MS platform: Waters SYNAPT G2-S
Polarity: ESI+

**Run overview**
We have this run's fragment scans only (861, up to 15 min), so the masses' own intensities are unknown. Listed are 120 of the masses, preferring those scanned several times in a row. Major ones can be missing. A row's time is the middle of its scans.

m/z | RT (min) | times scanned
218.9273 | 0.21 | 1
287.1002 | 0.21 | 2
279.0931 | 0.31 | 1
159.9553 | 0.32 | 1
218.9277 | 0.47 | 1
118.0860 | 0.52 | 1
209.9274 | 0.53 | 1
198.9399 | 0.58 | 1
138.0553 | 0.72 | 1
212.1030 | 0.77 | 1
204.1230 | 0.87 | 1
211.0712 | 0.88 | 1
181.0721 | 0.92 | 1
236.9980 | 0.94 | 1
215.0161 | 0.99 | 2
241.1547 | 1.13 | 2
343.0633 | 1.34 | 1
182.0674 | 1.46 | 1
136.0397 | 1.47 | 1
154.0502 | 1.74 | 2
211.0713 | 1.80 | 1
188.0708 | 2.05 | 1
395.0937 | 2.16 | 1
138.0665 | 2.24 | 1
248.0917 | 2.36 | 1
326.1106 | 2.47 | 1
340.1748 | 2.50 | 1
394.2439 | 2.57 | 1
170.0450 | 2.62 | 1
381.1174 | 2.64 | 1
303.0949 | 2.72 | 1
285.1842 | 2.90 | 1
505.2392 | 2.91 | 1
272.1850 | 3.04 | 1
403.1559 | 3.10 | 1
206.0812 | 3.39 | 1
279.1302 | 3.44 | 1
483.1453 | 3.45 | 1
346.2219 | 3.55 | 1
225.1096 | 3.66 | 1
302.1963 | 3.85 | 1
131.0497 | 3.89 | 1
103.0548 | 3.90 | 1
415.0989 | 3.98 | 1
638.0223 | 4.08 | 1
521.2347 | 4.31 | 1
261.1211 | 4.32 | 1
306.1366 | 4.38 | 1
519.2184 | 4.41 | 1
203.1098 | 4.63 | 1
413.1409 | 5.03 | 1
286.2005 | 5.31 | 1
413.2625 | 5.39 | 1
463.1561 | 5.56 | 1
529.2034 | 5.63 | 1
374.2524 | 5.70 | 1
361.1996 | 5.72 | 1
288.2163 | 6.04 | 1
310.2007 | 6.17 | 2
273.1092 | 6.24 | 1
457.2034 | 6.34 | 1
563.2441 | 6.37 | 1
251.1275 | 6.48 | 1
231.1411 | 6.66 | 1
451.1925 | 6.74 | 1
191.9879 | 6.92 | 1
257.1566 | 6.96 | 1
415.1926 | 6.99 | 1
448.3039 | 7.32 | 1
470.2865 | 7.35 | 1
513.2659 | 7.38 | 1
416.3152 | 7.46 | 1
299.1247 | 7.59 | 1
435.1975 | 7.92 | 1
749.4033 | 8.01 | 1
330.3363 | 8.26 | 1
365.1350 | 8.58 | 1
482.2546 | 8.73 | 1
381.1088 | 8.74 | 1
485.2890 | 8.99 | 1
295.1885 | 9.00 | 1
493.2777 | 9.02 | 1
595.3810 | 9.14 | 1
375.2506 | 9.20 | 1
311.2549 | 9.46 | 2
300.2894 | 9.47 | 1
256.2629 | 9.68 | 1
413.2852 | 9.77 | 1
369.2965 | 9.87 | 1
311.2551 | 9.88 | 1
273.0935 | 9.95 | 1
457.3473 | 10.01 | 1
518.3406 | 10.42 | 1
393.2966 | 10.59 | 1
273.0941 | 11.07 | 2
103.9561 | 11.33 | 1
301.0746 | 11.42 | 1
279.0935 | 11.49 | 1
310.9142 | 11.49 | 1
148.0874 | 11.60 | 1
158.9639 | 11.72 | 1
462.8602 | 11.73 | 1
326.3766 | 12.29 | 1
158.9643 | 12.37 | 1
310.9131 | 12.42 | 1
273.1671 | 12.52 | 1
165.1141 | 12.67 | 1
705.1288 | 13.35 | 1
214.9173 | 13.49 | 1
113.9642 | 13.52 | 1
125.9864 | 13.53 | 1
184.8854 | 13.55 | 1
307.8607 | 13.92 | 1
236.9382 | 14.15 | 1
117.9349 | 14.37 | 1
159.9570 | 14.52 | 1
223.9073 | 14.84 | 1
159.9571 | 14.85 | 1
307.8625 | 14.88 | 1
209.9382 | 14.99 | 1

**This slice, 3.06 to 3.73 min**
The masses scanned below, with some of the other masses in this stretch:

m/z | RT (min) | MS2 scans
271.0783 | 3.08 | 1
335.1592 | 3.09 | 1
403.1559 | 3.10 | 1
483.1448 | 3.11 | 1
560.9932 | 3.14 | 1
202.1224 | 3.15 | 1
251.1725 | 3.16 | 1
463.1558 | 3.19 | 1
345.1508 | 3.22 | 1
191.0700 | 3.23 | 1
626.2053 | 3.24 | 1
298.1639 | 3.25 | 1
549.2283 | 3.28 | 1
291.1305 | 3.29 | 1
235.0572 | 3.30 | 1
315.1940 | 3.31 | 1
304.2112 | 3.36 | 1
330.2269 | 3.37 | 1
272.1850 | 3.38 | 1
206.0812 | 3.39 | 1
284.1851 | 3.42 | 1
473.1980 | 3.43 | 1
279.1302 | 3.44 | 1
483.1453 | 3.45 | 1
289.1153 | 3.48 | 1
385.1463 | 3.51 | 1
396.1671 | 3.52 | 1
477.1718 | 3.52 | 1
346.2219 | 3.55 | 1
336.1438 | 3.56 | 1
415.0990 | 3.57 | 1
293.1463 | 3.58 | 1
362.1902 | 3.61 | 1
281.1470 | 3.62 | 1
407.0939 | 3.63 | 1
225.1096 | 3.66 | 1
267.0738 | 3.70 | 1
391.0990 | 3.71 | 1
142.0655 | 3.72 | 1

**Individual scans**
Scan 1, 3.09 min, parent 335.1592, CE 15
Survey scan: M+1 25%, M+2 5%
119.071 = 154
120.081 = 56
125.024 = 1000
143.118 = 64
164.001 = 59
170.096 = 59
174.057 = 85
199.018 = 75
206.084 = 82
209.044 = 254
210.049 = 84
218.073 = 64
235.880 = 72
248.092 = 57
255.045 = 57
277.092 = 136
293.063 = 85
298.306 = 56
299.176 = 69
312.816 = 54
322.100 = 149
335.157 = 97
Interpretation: Formula candidates: C17H23N2O5+ 0.17. By mass alone: 120.081 C8H10N+, 119.071 C5H11O3+.

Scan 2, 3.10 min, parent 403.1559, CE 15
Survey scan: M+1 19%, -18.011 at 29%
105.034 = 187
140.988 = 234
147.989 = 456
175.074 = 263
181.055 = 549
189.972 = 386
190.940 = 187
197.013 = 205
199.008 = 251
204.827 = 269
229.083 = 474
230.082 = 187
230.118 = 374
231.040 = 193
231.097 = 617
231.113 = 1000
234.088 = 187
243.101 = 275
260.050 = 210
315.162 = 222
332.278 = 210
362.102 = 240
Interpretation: Best ion formula, uncertain: C16H28NaO10+. This scan alone may not settle the call. Much of the strong signal is not assigned to this ion.

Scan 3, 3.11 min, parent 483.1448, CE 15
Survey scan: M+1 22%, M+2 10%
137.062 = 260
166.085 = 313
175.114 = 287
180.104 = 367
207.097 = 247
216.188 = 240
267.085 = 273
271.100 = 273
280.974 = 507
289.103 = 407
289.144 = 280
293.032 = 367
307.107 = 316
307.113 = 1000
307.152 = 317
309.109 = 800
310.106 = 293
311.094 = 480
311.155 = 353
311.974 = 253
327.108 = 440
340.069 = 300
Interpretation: Best ion formula, uncertain: C20H28NaO12+. This scan alone may not settle the call. (p = 0.74).
Fragment ions:
- 307.113 C14H20NaO6+
- 289.103 C14H18NaO5+

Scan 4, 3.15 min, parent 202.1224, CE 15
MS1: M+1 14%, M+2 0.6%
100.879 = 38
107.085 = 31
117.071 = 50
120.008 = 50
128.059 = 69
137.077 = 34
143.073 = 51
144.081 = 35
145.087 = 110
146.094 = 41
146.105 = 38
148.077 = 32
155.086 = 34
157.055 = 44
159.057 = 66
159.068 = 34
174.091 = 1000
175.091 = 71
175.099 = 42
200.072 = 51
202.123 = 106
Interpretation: [M+H]+ of C13H15NO; best candidate, uncertain: 6-ethoxy-2,4-dimethylquinoline, CCOc1ccc2nc(C)cc(C)c2c1. (p = 0.61).
Fragment ions:
- 202.123 precursor
- 174.091 C11H12NO+
- 117.071 C9H9+
Candidates for C13H15NO [M+H]+, with the chance of each:
- 6-ethoxy-2,4-dimethylquinoline, CCOc1ccc2nc(C)cc(C)c2c1: 0.61
- other: 0.39

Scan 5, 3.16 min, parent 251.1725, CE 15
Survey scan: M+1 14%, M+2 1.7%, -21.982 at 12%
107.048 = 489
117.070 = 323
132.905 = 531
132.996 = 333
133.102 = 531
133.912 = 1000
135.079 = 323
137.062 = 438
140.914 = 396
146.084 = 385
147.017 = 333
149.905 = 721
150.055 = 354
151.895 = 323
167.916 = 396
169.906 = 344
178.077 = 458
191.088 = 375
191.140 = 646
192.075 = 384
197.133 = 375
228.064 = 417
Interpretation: No annotation.

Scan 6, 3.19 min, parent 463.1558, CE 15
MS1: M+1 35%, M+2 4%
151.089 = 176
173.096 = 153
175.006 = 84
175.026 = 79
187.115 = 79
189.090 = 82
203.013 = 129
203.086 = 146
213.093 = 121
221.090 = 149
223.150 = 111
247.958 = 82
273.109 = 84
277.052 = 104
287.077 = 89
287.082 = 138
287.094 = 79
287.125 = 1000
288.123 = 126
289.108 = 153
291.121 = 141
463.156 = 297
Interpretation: Ion C21H28NaO10+, likely [M+Na]+ of C21H28O10; structure open. This scan alone may not settle the call. (p = 0.91).
Fragment ions:
- 463.156 precursor
- 289.108 C16H17O5+
- 287.125 C15H20NaO4+
- 287.077 C12H15O8+
- 277.052 C8H14NaO9+
- 273.109 C14H18NaO4+
- 223.150 C17H19+
- 213.093 C14H13O2+
- 203.086 C16H11+
- 173.096 C12H13O+
Candidates for C21H28O10 [M+Na]+, with the chance of each:
- gamma-CEHC glucuronide, Cc1c(OC2OC(C(=O)O)C(O)C(O)C2O)cc2c(c1C)OC(C)(CCC(=O)O)CC2: 0.40
- other: 0.60

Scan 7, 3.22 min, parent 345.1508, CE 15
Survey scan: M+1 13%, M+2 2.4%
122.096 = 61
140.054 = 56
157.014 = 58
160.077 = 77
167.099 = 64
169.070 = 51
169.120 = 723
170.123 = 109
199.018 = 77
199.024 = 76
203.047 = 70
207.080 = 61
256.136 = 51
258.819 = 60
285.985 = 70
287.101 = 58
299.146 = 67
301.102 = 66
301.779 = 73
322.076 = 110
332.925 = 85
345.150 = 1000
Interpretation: Best ion formula, uncertain: C14H26NaO8+. This scan alone may not settle the call. (p = 0.77).
Fragment ions:
- 345.150 precursor
- 299.146 C13H24NaO6+
- 169.120 C8H18NaO2+
- 169.070 C5H13O6+
- 157.014 C6H5O5+

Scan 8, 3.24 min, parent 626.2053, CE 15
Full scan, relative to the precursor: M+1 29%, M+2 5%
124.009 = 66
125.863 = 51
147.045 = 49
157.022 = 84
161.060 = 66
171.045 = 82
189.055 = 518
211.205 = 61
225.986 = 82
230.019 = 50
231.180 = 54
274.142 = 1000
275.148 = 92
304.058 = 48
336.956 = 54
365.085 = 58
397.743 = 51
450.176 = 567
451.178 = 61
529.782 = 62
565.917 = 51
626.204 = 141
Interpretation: Ion C28H36NO15+, likely [M+H]+ of C28H35NO15; structure open. (p = 0.89).
Fragment ions:
- 626.204 precursor
- 450.176 C22H28NO9+
- 365.085 C17H17O9+
- 275.148 C13H23O6+
- 211.205 C14H27O+
- 189.055 C11H9O3+
- 171.045 C11H7O2+
- 161.060 C10H9O2+
- 147.045 C9H7O2+

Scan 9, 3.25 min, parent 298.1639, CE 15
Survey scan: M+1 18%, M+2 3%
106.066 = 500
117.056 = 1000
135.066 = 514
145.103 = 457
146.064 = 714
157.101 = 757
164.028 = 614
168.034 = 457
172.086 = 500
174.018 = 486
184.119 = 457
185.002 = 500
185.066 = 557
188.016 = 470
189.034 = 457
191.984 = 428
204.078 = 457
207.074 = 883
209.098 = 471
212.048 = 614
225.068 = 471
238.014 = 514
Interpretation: Best ion formula, uncertain: C15H24NO5+. This scan alone may not settle the call. Much of the strong signal is not assigned to this ion.

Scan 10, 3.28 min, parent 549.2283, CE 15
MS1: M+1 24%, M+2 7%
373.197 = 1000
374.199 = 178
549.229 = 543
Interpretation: Best ion formula, uncertain: C26H38NaO11+. This scan alone may not settle the call. (p = 0.82).
Fragment ions:
- 549.229 precursor
- 373.197 C20H30NaO5+

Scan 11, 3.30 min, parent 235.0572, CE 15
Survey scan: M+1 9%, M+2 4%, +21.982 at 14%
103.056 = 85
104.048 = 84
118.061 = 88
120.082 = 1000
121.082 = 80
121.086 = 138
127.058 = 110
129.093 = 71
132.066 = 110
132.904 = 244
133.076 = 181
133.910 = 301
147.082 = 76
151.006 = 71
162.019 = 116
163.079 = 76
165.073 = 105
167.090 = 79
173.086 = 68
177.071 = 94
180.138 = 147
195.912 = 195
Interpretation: By mass alone: 132.066 C5H10NO3+.

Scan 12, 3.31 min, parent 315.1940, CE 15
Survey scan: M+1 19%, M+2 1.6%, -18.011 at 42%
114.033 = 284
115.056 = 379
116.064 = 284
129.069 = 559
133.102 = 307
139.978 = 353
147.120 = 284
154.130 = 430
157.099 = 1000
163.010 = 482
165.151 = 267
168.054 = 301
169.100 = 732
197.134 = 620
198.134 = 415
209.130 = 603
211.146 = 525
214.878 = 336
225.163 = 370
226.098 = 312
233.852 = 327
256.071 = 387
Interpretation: Best ion formula, uncertain: C20H27O3+. Much of the strong signal is not assigned to this ion.

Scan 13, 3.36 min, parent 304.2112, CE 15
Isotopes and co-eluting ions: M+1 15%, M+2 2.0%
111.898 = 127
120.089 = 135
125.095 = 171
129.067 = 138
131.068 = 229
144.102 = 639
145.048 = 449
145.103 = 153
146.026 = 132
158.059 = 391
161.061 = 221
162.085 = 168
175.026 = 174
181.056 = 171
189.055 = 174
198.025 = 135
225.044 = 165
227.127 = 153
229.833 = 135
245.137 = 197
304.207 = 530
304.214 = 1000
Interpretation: Neutral losses: C3H9N to 245.137.

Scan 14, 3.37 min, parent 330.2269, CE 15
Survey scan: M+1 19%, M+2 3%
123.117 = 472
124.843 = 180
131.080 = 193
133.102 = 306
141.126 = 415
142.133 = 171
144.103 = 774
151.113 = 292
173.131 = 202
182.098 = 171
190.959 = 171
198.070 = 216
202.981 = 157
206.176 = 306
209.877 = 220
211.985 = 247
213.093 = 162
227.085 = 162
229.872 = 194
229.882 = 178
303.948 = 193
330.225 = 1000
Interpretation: Best ion formula, uncertain: C17H32NO5+. Much of the strong signal is not assigned to this ion.

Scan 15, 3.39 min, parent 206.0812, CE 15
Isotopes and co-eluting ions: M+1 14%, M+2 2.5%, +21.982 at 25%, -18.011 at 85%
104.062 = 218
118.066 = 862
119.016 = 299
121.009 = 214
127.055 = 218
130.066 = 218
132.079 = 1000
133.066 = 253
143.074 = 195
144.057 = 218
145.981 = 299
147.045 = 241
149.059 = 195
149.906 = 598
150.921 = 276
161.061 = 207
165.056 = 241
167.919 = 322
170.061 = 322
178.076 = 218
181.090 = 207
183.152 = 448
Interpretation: Best ion formula, uncertain: C11H12NO3+.

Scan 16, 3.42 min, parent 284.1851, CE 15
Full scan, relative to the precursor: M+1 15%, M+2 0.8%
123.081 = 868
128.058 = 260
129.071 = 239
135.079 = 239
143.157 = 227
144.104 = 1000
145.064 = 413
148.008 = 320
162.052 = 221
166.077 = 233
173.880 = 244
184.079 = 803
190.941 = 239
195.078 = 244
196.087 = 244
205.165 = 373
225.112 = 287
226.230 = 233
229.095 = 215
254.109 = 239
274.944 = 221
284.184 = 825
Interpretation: Best ion formula, uncertain: C15H26NO4+. Much of the strong signal is not assigned to this ion.

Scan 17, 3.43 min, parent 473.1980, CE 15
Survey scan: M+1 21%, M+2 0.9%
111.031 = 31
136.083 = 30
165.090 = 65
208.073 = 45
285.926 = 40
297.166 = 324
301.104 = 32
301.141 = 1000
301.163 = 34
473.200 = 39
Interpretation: Best ion formula, uncertain: C20H34NaO11+. This scan alone may not settle the call.

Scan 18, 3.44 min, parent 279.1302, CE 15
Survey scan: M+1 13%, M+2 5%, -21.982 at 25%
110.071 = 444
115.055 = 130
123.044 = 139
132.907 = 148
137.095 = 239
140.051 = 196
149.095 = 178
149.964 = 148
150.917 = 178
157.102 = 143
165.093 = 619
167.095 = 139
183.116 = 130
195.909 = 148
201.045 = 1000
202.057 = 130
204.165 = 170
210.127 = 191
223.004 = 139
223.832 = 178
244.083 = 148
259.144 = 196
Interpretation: Unassigned.

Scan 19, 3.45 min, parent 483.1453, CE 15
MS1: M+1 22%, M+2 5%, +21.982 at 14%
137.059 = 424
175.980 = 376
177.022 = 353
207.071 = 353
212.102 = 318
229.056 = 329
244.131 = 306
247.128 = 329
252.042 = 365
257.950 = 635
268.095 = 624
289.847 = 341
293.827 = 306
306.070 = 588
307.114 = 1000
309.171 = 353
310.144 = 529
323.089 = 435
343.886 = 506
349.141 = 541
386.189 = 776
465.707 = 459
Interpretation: Best ion formula, uncertain: C20H28NaO12+. This scan alone may not settle the call. (p = 0.75).
Fragment ions:
- 309.171 C17H25O5+
- 307.114 C14H20NaO6+
- 229.056 C6H13O9+
- 137.059 C8H9O2+

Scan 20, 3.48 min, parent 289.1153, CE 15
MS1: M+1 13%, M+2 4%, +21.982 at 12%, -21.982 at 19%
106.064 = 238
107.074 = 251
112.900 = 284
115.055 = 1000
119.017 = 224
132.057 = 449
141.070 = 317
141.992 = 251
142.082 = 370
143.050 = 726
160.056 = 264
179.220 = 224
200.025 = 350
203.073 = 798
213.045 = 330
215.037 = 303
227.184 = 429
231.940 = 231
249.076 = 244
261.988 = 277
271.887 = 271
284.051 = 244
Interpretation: By mass alone: 115.055 C9H7+.

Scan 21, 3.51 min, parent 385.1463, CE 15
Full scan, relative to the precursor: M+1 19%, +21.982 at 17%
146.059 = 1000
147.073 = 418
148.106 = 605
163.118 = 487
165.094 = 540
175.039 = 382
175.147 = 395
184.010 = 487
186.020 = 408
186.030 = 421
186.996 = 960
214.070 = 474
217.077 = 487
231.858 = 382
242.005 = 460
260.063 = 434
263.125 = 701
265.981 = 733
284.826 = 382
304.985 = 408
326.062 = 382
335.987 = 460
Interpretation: Composition C16H26NaO9+; not identified further. This scan alone may not settle the call. Much of the strong signal is not assigned to this ion.

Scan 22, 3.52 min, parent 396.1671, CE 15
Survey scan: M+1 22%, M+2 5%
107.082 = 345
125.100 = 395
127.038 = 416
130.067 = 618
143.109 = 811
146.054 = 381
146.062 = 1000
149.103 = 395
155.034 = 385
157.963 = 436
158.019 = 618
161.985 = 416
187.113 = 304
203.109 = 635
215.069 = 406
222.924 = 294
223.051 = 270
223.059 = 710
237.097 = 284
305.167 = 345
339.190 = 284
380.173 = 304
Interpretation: Best ion formula, uncertain: C16H30NO8S+. This scan alone may not settle the call.

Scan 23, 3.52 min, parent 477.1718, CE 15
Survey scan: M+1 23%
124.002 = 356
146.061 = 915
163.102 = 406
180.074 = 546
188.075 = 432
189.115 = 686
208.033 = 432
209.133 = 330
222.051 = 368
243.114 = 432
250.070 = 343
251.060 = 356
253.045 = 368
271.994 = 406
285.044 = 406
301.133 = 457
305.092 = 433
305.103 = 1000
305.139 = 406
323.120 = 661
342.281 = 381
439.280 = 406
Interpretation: Best ion formula, uncertain: C22H30NaO10+. This scan alone may not settle the call. Much of the strong signal is not assigned to this ion.

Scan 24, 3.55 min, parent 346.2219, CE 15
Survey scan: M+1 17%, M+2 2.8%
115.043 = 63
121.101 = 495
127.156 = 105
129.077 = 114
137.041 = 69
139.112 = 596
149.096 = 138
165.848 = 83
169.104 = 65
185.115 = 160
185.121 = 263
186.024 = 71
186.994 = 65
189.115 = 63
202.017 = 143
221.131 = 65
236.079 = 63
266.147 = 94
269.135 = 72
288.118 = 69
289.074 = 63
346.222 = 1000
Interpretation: Best ion formula, uncertain: C17H32NO6+. The call may need more than this one scan. (p = 0.79).
Fragment ions:
- 346.222 precursor
- 149.096 C10H13O+
- 139.112 C9H15O+
- 121.101 C9H13+

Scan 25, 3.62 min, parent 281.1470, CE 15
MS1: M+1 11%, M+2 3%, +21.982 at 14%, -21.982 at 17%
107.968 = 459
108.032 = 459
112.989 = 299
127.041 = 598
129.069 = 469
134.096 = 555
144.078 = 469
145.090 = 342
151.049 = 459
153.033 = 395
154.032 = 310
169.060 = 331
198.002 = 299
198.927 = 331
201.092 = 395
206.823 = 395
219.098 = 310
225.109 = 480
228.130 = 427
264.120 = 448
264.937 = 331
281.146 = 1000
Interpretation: Best ion formula, uncertain: C12H22N2NaO4+. Another ion of the same compound would help confirm this.

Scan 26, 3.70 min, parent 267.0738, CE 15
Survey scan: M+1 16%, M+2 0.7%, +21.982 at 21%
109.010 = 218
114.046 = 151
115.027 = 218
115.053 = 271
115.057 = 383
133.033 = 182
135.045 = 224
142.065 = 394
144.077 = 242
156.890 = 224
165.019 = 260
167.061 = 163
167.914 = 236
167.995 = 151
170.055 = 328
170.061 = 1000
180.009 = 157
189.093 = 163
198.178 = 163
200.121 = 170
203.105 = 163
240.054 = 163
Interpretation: Best ion formula, uncertain: C13H12N2NaO3+. This scan alone may not settle the call.

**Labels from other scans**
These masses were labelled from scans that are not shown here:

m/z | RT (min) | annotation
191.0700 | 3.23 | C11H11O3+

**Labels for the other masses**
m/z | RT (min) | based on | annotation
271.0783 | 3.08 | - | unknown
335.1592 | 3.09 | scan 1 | unknown
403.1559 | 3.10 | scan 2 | tentatively C16H28NaO10+ (the spectrum may be mixed)
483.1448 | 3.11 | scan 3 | tentatively C20H28NaO12+
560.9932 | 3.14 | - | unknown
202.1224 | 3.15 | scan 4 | tentatively 6-ethoxy-2,4-dimethylquinoline, C13H15NO [M+H]+
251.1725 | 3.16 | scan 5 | unknown
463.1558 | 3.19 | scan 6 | probably C21H28O10 [M+Na]+
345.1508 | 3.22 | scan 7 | tentatively C14H26NaO8+
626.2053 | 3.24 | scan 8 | probably C28H35NO15 [M+H]+
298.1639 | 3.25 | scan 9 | tentatively C15H24NO5+ (the spectrum may be mixed)
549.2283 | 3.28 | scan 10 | tentatively C26H38NaO11+
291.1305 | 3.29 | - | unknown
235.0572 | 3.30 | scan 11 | unknown
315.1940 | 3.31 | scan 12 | tentatively C20H27O3+ (the spectrum may be mixed)
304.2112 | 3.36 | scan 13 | unknown
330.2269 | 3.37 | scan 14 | tentatively C17H32NO5+ (the spectrum may be mixed)
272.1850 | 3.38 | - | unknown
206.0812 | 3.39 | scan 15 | tentatively C11H12NO3+
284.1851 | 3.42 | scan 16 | tentatively C15H26NO4+ (the spectrum may be mixed)
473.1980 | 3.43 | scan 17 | tentatively C20H34NaO11+
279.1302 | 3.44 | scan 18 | unknown
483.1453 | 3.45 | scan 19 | tentatively C20H28NaO12+
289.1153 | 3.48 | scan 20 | unknown
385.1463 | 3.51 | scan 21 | probably C16H26NaO9+ (the spectrum may be mixed)
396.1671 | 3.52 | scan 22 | tentatively C16H30NO8S+
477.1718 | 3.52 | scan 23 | tentatively C22H30NaO10+ (the spectrum may be mixed)
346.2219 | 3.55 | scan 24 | tentatively C17H32NO6+
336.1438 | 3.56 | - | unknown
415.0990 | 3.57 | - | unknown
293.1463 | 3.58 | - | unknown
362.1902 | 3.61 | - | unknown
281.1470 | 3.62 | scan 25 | tentatively C12H22N2NaO4+
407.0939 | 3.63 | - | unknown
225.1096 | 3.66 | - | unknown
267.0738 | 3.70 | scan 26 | tentatively C13H12N2NaO3+
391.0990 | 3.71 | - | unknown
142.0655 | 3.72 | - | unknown